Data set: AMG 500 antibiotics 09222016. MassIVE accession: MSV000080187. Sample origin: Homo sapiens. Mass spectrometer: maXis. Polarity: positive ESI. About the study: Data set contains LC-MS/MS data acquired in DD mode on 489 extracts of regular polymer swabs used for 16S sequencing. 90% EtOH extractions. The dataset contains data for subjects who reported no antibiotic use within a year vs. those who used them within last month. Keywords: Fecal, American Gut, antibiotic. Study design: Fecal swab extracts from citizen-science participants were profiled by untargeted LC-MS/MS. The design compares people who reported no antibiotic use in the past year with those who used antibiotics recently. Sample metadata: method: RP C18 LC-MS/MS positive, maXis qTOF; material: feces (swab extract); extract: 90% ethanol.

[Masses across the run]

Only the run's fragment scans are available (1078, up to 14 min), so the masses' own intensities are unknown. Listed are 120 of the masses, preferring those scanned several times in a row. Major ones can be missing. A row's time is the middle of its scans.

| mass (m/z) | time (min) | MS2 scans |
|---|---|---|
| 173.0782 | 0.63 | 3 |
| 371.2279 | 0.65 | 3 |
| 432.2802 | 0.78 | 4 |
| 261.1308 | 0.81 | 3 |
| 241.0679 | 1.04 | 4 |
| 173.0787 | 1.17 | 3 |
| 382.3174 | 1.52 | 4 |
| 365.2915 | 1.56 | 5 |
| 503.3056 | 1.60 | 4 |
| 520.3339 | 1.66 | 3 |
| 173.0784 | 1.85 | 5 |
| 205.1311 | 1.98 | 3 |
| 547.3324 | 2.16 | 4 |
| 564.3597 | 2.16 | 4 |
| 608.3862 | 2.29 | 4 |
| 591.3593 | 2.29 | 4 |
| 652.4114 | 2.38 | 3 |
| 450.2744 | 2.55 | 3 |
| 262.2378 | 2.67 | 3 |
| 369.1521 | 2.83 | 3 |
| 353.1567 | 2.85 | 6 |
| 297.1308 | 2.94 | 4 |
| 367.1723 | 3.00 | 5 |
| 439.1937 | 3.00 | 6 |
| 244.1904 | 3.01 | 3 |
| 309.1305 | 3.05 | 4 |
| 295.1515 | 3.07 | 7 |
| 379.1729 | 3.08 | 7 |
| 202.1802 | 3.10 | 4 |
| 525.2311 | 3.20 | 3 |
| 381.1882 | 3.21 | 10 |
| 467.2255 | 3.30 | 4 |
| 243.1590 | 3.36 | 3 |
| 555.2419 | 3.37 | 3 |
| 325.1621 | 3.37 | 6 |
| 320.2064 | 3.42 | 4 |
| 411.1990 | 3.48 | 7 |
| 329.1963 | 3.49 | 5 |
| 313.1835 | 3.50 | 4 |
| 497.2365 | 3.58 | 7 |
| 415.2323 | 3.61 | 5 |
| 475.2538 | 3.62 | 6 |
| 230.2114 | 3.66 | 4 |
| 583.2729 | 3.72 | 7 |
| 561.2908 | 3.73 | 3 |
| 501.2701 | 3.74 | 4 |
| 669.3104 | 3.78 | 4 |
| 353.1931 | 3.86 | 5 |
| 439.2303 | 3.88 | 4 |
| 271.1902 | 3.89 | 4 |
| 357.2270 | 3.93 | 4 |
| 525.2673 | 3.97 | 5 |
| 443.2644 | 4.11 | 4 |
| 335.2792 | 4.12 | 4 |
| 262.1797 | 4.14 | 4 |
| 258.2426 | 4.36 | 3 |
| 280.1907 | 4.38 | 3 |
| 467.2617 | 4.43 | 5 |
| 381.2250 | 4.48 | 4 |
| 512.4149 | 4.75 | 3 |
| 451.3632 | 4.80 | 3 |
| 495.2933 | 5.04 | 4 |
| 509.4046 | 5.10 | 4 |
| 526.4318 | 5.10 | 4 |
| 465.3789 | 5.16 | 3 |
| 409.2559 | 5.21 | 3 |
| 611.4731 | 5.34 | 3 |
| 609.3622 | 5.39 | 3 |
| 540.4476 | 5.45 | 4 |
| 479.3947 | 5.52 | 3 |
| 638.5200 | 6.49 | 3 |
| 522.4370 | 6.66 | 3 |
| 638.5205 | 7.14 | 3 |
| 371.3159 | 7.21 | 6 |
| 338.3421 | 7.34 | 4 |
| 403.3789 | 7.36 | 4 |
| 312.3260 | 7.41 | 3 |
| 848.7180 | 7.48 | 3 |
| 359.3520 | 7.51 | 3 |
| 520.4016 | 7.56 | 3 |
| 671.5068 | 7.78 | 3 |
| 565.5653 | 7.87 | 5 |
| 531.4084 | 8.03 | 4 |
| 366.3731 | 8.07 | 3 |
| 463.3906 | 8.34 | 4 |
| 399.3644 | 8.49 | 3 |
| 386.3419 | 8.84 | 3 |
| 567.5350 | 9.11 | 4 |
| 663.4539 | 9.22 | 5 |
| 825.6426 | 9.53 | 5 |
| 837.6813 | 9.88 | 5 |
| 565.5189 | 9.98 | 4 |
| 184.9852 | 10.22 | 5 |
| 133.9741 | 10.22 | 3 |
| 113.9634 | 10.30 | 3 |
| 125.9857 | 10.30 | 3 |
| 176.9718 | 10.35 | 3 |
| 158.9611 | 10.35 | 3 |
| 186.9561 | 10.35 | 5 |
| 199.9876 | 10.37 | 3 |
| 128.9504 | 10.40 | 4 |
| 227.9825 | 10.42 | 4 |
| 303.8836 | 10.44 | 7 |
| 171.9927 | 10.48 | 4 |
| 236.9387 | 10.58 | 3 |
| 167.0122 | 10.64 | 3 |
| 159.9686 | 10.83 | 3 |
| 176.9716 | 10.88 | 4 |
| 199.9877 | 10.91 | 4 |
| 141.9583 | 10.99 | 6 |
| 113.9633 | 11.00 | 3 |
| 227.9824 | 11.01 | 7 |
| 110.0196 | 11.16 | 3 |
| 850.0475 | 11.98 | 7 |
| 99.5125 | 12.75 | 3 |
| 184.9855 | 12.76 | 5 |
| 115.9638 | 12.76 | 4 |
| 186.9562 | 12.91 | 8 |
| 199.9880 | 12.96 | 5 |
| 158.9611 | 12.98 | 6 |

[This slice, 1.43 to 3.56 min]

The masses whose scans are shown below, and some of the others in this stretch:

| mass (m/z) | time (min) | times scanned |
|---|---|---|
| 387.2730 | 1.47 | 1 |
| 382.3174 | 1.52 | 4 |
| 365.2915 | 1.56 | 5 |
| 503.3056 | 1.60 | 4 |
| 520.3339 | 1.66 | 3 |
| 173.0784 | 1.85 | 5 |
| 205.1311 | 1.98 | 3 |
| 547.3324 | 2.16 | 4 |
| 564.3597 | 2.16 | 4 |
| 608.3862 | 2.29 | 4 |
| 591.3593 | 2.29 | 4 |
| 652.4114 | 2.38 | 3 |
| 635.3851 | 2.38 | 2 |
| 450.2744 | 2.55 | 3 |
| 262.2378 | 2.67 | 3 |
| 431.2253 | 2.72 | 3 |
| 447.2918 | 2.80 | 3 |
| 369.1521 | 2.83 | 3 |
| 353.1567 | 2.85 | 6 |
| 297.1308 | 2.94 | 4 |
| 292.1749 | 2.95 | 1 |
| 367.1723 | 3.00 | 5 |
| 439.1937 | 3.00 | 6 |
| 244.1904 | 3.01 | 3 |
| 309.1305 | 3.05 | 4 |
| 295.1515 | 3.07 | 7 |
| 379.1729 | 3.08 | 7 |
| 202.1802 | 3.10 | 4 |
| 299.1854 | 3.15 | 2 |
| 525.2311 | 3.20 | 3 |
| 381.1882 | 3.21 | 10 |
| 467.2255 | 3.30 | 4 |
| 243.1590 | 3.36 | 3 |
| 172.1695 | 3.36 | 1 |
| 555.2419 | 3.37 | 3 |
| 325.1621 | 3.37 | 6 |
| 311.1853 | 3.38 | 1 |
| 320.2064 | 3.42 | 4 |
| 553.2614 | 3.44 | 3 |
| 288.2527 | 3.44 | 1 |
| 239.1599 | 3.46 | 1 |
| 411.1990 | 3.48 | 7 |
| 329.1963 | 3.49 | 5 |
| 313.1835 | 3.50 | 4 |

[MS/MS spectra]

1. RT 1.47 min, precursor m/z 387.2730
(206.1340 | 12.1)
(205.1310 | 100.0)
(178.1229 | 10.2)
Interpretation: Ion formula C20H36N4NaO2+; adduct and structure open. (p = 0.98).
Peak formulas, by exact mass: 178.1229: C11H16NO+; 205.1310: C10H18N2NaO+

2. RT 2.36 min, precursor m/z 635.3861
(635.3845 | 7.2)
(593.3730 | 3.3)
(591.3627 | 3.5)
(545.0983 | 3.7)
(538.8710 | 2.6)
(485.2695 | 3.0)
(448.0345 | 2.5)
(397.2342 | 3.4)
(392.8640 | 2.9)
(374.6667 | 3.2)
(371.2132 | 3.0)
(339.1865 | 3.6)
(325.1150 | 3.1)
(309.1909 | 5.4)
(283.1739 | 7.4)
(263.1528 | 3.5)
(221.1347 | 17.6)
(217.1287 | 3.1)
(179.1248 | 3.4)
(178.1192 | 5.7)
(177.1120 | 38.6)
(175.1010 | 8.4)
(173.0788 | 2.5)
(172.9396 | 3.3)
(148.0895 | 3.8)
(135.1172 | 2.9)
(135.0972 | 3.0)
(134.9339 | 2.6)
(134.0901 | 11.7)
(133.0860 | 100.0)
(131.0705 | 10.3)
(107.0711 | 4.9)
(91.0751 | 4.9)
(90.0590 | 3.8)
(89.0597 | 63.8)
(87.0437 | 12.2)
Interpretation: Tentatively HO-PEG14-OH, OCCOCCOCCOCCOCCOCCOCCOCCOCCOCCOCCOCCOCCOCCO (C28H58O15, [M+H]+). (p = 0.65). Class: Organooxygen compounds.
Peak formulas, by exact mass: 87.0437: C4H7O2+; 89.0597: C4H9O2+; 91.0751: C4H11O2+; 107.0711: C4H11O3+; 131.0705: C6H11O3+; 133.0860: C6H13O3+; 177.1120: C8H17O4+; 283.1739: C12H27O7+; 309.1909: C14H29O7+; 635.3845: C28H59O15+ (precursor)
Possible structures for C28H58O15 [M+H]+ (probability): HO-PEG14-OH, OCCOCCOCCOCCOCCOCCOCCOCCOCCOCCOCCOCCOCCOCCO, p=0.65; none of these, p=0.35

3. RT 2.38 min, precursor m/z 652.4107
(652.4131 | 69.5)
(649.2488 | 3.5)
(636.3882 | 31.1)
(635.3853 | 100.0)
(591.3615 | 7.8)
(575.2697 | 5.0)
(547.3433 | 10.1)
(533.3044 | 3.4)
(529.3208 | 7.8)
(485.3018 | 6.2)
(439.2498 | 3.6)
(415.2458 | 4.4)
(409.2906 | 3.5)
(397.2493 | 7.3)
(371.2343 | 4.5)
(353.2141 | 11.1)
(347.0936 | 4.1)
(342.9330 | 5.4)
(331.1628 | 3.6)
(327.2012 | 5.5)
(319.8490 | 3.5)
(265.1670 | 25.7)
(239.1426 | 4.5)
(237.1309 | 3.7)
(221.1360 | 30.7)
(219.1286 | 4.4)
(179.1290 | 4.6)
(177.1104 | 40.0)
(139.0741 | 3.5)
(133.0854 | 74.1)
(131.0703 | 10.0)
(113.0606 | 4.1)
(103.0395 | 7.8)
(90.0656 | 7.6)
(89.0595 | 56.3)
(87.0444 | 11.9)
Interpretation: Appears at about the same time as scan 2, and together they fit one molecule, C28H58O15, as [M+H]+ there and [M+NH4]+ here. The ion is then C28H62NO15+.
Peak formulas, by exact mass: 87.0444: C4H7O2+; 89.0595: C4H9O2+; 103.0395: C4H7O3+; 113.0606: C6H9O2+; 131.0703: C6H11O3+; 133.0854: C6H13O3+; 239.1426: C17H19O+; 265.1670: C15H23NO3+•; 327.2012: C14H31O8+; 353.2141: C26H27N+•; 591.3615: C26H55O14+ (loss of C2H7NO); 635.3853: C28H59O15+ (loss of NH3); 652.4131: C28H62NO15+ (precursor)

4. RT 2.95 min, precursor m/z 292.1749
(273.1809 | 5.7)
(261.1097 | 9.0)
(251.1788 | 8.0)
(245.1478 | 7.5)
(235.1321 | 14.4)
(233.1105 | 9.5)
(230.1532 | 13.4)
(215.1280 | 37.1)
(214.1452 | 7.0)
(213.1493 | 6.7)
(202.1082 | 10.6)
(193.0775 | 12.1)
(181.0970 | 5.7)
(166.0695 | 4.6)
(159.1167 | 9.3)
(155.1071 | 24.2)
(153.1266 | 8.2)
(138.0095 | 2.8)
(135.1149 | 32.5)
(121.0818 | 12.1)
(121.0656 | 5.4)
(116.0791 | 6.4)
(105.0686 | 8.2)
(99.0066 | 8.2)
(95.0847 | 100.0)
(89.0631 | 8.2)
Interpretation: Best ion formula, uncertain: C13H26NO6+. (p = 0.58).
Peak formulas, by exact mass: 95.0847: C7H11+; 99.0066: C4H3O3+; 121.0656: C8H9O+; 153.1266: C10H17O+; 155.1071: C9H15O2+; 159.1167: C12H15+; 202.1082: C9H16NO4+ (loss of C4H10O2); 213.1493: C12H21O3+ (loss of CH5NO3); 215.1280: C11H19O4+ (loss of C2H7NO2)
Possible structures for C13H22O6 [M+NH4]+ (probability): 4,7-diacetyloxyheptyl acetate, CC(=O)OCCCC(CCCOC(C)=O)OC(C)=O, p=0.11; none of these, p=0.89

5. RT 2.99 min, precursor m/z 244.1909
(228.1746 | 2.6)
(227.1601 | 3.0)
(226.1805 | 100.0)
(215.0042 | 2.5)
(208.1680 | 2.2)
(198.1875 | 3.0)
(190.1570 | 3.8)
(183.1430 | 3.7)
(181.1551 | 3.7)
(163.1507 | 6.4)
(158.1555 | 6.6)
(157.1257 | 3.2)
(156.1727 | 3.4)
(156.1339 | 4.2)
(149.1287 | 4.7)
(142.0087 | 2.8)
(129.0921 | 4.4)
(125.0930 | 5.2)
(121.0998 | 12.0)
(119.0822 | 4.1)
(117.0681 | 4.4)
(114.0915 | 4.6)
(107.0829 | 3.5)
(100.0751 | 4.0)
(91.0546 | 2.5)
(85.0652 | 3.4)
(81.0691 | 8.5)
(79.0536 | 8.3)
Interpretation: C13H26NO3+; most likely C13H25NO3 as [M+H]+. No structure assigned. (p = 0.98).
Peak formulas, by exact mass: 79.0536: C6H7+; 81.0691: C6H9+; 114.0915: C6H12NO+; 226.1805: C13H24NO2+ (loss of H2O)
Possible structures for C13H25NO3 [M+H]+ (probability): N-Undecanoylglycine, CCCCCCCCCCC(=O)NCC(=O)O, p=0.21; none of these, p=0.79

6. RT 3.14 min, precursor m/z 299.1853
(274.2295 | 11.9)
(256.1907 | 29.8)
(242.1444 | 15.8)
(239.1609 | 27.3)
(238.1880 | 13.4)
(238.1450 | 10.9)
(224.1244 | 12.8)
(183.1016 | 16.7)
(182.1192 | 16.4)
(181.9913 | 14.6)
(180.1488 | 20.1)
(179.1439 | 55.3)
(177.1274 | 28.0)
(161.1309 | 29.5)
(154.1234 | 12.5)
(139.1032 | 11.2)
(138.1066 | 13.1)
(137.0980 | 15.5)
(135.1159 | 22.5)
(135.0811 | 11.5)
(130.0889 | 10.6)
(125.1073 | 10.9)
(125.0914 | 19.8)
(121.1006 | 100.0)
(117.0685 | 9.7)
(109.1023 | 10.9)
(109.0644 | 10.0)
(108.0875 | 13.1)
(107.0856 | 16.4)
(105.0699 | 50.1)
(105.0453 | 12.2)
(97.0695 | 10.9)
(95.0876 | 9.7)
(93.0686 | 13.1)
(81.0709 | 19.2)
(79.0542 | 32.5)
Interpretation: Ion formula C16H27O5+; adduct and structure open. (p = 0.93).
Peak formulas, by exact mass: 79.0542: C6H7+; 81.0709: C6H9+; 105.0699: C8H9+; 107.0856: C8H11+; 109.0644: C7H9O+; 121.1006: C9H13+; 135.0811: C9H11O+; 135.1159: C10H15+; 177.1274: C12H17O+; 179.1439: C12H19O+; 183.1016: C10H15O3+
Possible structures for C16H26O5 [M+H]+ (probability): COC1OC(OC(C)=O)C23OCCC2C(C)CCC3C1C, p=0.19; CC1(C)OC2CCC3(C)OC(=O)OCC3C2(C)CCC1O, p=0.05; CCCC(=O)C=CC(C)C(OC(C)=O)C(C)(C)C(=O)OC, p=0.04; none of these, p=0.72

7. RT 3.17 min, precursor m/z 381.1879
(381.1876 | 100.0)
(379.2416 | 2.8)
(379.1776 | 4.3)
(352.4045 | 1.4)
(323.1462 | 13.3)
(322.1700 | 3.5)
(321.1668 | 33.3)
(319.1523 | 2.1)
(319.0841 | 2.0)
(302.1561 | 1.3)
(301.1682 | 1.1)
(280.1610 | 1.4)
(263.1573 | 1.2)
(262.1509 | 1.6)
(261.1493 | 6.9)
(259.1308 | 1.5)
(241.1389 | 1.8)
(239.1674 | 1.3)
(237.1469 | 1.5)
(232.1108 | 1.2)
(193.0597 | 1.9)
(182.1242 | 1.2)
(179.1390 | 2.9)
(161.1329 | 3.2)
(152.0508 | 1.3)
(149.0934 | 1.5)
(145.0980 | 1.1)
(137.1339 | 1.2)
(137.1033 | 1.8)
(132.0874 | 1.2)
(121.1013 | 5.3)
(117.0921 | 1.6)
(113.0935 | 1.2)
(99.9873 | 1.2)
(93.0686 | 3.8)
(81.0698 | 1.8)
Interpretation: C18H30NaO7+; most likely C18H30O7 as [M+Na]+. No structure assigned. (p = 0.93). Class: Carboxylic acids and derivatives.
Peak formulas, by exact mass: 81.0698: C6H9+; 121.1013: C9H13+; 149.0934: C8H14NaO+; 161.1329: C12H17+; 259.1308: C14H20NaO3+; 261.1493: C16H21O3+; 321.1668: C16H26NaO5+ (loss of C2H4O2); 323.1462: C15H24NaO6+ (loss of C3H6O); 381.1876: C18H30NaO7+ (precursor)
Possible structures for C18H30O7 [M+Na]+ (probability): 2-[6-(2,4-diacetyloxybutyl)-3-methyloxan-2-yl]ethyl acetate, CC(=O)OCCC(CC1CCC(C)C(CCOC(C)=O)O1)OC(C)=O, p=0.18; none of these, p=0.82

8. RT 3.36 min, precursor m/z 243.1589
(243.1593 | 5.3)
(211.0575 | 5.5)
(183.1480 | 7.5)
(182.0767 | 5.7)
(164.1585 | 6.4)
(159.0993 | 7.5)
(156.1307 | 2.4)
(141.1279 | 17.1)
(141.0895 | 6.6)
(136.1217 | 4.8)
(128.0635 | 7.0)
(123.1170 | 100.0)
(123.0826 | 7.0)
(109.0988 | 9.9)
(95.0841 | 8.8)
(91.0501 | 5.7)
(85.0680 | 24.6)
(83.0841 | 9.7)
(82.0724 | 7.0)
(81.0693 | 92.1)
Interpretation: C13H23O4+; most likely C13H22O4 as [M+H]+. No structure assigned. A better scan would help confirm this. (p = 0.88).
Peak formulas, by exact mass: 81.0693: C6H9+; 123.1170: C9H15+; 141.1279: C9H17O+; 243.1593: C13H23O4+ (precursor)

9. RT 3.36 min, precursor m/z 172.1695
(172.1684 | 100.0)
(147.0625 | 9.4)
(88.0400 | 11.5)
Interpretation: Ion formula C10H22NO+; adduct and structure open. A better scan would help confirm this.

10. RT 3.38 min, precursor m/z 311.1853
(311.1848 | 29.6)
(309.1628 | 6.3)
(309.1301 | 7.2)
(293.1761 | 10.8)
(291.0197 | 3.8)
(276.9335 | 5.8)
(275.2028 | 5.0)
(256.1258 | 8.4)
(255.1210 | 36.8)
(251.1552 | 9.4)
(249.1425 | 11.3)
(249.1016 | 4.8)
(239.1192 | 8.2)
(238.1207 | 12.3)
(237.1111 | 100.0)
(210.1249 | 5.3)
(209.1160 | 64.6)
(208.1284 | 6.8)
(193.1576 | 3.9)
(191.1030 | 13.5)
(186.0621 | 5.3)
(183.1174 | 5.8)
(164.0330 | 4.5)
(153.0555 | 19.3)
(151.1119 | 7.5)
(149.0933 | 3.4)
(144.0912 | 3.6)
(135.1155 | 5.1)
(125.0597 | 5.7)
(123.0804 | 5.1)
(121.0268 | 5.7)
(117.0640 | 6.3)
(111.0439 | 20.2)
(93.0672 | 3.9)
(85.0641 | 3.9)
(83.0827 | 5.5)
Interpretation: C17H27O5+; most likely C17H26O5 as [M+H]+. No structure assigned. (p = 0.77).
Peak formulas, by exact mass: 111.0439: C6H7O2+; 123.0804: C8H11O+; 125.0597: C7H9O2+; 151.1119: C10H15O+; 153.0555: C8H9O3+; 183.1174: C14H15+; 209.1160: C12H17O3+; 237.1111: C13H17O4+ (loss of C4H10O); 238.1207: C13H18O4+•; 255.1210: C13H19O5+ (loss of C4H8); 293.1761: C17H25O4+ (loss of H2O); 311.1848: C17H27O5+ (precursor)

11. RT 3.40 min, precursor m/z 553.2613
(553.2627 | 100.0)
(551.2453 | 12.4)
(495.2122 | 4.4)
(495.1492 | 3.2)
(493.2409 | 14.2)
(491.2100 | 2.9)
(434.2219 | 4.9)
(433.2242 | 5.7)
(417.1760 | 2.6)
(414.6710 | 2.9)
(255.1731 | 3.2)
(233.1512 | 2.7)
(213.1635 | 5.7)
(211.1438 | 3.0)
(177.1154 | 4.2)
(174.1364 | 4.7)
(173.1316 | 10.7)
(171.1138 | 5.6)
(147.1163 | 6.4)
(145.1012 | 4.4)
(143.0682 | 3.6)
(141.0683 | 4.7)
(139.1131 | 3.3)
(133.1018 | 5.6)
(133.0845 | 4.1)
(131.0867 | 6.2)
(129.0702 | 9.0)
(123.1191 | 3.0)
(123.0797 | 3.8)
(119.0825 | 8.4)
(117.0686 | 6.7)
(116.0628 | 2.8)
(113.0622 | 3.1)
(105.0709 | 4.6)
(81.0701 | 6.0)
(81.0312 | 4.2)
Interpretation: Best ion formula, uncertain: C26H42NaO11+. (p = 0.60).
Peak formulas, by exact mass: 81.0312: C3H6NaO+; 81.0701: C6H9+; 105.0709: C8H9+; 116.0628: C9H8+•; 123.0797: C8H11O+; 129.0702: C10H9+; 133.1018: C10H13+; 143.0682: C5H12NaO3+; 145.1012: C11H13+; 147.1163: C11H15+; 173.1316: C13H17+; 213.1635: C16H21+; 233.1512: C13H22NaO2+; 417.1760: C19H29O10+; 433.2242: C24H33O7+; 493.2409: C24H38NaO9+ (loss of C2H4O2); 553.2627: C26H42NaO11+ (precursor)

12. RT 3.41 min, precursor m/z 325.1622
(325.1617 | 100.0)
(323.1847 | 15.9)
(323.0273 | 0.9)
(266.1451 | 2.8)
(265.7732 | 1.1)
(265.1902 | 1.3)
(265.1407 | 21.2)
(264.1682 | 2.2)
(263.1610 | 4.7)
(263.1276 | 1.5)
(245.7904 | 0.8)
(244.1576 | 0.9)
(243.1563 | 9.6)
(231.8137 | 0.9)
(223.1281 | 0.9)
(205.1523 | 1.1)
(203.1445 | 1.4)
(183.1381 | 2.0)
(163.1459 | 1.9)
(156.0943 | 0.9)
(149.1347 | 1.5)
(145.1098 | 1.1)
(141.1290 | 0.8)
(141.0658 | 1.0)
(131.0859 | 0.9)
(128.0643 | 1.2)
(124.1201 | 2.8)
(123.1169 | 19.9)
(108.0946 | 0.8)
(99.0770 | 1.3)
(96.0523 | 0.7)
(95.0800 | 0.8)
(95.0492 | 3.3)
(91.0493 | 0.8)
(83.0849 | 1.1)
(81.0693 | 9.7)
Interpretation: C15H26NaO6+; most likely C15H26O6 as [M+Na]+. No structure assigned. (p = 0.96).
Peak formulas, by exact mass: 81.0693: C6H9+; 83.0849: C6H11+; 95.0492: C6H7O+; 123.1169: C9H15+; 131.0859: C10H11+; 183.1381: C11H19O2+; 243.1563: C11H24NaO4+ (loss of C4H2O2); 263.1610: C14H24NaO3+ (loss of CH2O3); 265.1407: C13H22NaO4+ (loss of C2H4O2); 325.1617: C15H26NaO6+ (precursor)
Possible structures for C15H26O6 [M+Na]+ (probability): 2,2-bis(acetyloxymethyl)heptyl acetate, CCCCCC(COC(C)=O)(COC(C)=O)COC(C)=O, p=0.08; (3,6-diacetyloxy-2,4-dimethylheptyl) acetate, CC(=O)OCC(C)C(OC(C)=O)C(C)CC(C)OC(C)=O, p=0.08; none of these, p=0.84

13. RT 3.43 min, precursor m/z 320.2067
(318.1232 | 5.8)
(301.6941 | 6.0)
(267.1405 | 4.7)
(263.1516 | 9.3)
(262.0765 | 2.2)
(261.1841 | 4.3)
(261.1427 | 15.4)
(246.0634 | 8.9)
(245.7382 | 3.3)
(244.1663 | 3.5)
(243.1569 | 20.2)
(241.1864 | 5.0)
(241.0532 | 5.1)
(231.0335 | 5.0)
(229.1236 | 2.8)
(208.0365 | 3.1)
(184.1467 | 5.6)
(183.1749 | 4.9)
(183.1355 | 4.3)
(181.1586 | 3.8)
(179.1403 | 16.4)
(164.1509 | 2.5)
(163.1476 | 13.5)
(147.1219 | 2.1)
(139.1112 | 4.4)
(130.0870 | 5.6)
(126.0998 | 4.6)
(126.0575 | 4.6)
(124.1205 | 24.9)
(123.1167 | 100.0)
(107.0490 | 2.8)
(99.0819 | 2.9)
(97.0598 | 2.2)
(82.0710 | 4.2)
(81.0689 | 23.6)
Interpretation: Comes out with scan 12, and together they fit one molecule, C15H26O6, as [M+Na]+ there and [M+NH4]+ here. That would make the ion C15H30NO6+.
Peak formulas, by exact mass: 81.0689: C6H9+; 123.1167: C9H15+; 139.1112: C9H15O+; 163.1476: C12H19+; 183.1749: C12H23O+

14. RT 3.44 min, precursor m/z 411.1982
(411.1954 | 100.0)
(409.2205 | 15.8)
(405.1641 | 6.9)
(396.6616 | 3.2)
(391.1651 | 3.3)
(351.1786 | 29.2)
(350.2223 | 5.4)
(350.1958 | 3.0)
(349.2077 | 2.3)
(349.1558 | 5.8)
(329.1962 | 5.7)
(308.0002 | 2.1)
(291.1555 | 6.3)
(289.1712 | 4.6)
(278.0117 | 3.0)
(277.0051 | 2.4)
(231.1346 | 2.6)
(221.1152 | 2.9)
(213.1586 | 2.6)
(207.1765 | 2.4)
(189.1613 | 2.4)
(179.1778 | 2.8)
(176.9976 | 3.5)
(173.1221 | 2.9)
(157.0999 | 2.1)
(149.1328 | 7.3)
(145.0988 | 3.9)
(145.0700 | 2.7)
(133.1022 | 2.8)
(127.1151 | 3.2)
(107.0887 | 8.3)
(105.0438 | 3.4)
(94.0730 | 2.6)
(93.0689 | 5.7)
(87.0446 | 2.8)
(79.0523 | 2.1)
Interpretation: Losses from the precursor: C2H4O2 to 351.1786. By mass alone: 149.1328 C11H17+, 87.0446 C4H7O2+.

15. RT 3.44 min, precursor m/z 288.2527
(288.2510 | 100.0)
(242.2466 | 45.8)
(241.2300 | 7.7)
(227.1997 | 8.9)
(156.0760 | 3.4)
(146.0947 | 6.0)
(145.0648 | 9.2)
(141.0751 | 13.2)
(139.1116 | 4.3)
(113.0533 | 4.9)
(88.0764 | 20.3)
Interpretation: C16H34NO3+; most likely C16H33NO3 as [M+H]+. No structure assigned. (p = 0.87).
Peak formulas, by exact mass: 88.0764: C4H10NO+; 139.1116: C9H15O+; 227.1997: C14H27O2+ (loss of C2H7NO); 242.2466: C15H32NO+ (loss of CH2O2); 288.2510: C16H34NO3+ (precursor)
Possible structures for C16H33NO3 [M+H]+ (probability): 2-amino-3-tridecoxypropanoic acid, CCCCCCCCCCCCCOCC(N)C(=O)O, p=0.13; Lauryl diethanolamide, CCCCCCCCCCCC(=O)N(CCO)CCO, p=0.06; 2-(dodecylamino)-4-hydroxybutanoic acid, CCCCCCCCCCCCNC(CCO)C(=O)O, p=0.05; none of these, p=0.76

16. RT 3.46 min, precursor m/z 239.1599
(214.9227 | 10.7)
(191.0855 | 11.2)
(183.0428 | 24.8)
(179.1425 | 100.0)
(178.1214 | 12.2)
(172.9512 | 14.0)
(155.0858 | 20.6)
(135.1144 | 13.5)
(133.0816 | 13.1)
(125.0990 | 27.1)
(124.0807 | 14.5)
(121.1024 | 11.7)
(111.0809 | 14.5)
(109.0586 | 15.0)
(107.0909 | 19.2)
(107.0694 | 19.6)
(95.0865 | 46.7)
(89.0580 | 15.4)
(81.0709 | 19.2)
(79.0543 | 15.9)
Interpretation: By mass alone: 107.0694 C4H11O3+.

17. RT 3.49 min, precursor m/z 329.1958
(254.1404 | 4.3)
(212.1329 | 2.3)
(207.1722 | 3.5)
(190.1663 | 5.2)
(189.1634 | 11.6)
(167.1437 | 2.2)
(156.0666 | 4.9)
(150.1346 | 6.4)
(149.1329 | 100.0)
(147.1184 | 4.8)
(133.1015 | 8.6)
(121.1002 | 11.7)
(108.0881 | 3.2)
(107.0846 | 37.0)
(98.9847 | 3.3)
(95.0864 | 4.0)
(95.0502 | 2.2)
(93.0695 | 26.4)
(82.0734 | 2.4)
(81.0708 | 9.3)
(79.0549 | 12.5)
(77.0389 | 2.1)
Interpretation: C17H29O6+; most likely C17H28O6 as [M+H]+. No structure assigned. (p = 0.87). Class: Carboxylic acids and derivatives.
Peak formulas, by exact mass: 79.0549: C6H7+; 81.0708: C6H9+; 93.0695: C7H9+; 107.0846: C8H11+; 121.1002: C9H13+; 133.1015: C10H13+; 149.1329: C11H17+; 189.1634: C14H21+

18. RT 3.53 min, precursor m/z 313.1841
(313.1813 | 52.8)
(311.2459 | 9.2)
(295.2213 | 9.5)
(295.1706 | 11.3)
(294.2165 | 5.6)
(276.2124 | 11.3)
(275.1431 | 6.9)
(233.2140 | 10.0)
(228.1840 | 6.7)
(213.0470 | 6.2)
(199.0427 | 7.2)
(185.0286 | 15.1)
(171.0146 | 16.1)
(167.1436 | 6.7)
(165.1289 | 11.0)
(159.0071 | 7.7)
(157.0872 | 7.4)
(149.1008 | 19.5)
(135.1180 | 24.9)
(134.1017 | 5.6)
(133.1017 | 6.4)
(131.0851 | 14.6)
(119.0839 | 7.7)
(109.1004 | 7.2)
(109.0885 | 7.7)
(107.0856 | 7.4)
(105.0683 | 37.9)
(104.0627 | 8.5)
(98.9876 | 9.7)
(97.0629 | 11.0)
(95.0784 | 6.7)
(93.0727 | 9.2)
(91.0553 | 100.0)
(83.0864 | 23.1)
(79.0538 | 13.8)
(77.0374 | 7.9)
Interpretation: By mass alone: 167.1436 C11H19O+, 133.1017 C10H13+, 109.1004 C8H13+, 107.0856 C8H11+, 83.0864 C6H11+, 79.0538 C6H7+.

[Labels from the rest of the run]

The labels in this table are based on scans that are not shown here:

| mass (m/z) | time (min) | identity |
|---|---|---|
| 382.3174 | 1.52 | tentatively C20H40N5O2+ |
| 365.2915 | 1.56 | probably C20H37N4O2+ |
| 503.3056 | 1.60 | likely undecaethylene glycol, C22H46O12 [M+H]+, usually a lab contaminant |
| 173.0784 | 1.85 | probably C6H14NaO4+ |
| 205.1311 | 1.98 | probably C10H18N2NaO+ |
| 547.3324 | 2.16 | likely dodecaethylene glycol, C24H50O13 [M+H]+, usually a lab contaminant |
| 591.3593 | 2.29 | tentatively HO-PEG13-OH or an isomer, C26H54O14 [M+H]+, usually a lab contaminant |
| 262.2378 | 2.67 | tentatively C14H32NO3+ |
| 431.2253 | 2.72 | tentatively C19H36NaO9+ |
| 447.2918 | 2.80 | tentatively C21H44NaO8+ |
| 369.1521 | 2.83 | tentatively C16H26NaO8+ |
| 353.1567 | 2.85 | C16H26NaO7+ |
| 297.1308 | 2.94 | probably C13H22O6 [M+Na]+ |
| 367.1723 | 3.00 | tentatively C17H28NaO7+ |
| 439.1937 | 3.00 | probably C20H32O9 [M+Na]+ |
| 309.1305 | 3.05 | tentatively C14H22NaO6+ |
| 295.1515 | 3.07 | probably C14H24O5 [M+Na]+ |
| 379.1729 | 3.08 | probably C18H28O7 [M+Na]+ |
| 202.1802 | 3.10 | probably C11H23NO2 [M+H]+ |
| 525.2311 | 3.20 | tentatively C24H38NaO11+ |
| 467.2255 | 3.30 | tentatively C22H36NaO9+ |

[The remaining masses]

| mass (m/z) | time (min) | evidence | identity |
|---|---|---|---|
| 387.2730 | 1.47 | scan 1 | C20H36N4NaO2+ |
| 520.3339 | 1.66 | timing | probably [M+NH4]+ of the molecule that gives 503.3056 (likely undecaethylene glycol), usually a lab contaminant |
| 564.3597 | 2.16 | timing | probably [M+NH4]+ of the molecule that gives 547.3324 (likely dodecaethylene glycol), usually a lab contaminant |
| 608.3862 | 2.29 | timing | probably [M+NH4]+ of the molecule that gives 591.3593 (tentatively HO-PEG13-OH or an isomer), usually a lab contaminant |
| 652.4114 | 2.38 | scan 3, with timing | probably [M+NH4]+ of the molecule that gives 635.3851 (tentatively HO-PEG14-OH), usually a lab contaminant |
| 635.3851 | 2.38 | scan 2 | tentatively HO-PEG14-OH, C28H58O15 [M+H]+, usually a lab contaminant |
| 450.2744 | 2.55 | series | likely a PEG-type polymer or detergent, in a series 44.026 Da apart in neutral mass |
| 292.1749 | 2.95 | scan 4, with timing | probably [M+NH4]+ of the molecule that gives 297.1308 (C13H22O6) |
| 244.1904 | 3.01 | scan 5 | probably C13H25NO3 [M+H]+ |
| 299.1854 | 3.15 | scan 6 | C16H27O5+ |
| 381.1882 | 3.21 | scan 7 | probably C18H30O7 [M+Na]+ |
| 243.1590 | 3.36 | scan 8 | probably C13H22O4 [M+H]+ |
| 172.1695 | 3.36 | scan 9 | probably C10H22NO+ |
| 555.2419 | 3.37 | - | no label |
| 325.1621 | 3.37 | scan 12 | probably C15H26O6 [M+Na]+ |
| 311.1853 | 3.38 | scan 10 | probably C17H26O5 [M+H]+ |
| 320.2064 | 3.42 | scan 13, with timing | probably [M+NH4]+ of the molecule that gives 325.1621 (C15H26O6) |
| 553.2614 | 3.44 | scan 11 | tentatively C26H42NaO11+ |
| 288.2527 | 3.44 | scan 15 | probably C16H33NO3 [M+H]+ |
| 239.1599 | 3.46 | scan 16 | no label |
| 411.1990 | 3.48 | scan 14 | no label |
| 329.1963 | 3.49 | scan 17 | probably C17H28O6 [M+H]+ |
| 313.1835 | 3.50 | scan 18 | no label |

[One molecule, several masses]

- At 1.60 min, 2 masses probably come from one molecule, likely undecaethylene glycol (C22H46O12), usually a lab contaminant: 503.3056 [M+H]+ and 520.3339 [M+NH4]+.
- At 2.16 min, 2 masses probably come from one molecule, likely dodecaethylene glycol (C24H50O13), usually a lab contaminant: 547.3324 [M+H]+ and 564.3597 [M+NH4]+.
- At 2.29 min, 2 masses probably come from one molecule, tentatively HO-PEG13-OH or an isomer (C26H54O14), usually a lab contaminant: 591.3593 [M+H]+ and 608.3862 [M+NH4]+.
- At 2.38 min, 2 masses probably come from one molecule, tentatively HO-PEG14-OH (C28H58O15), usually a lab contaminant: 635.3851 [M+H]+ and 652.4114 [M+NH4]+.
- At 2.94 min, 2 masses probably come from one molecule, C13H22O6: 297.1308 [M+Na]+ and 292.1749 [M+NH4]+.
- At 3.37 min, 2 masses probably come from one molecule, C15H26O6: 325.1621 [M+Na]+ and 320.2064 [M+NH4]+.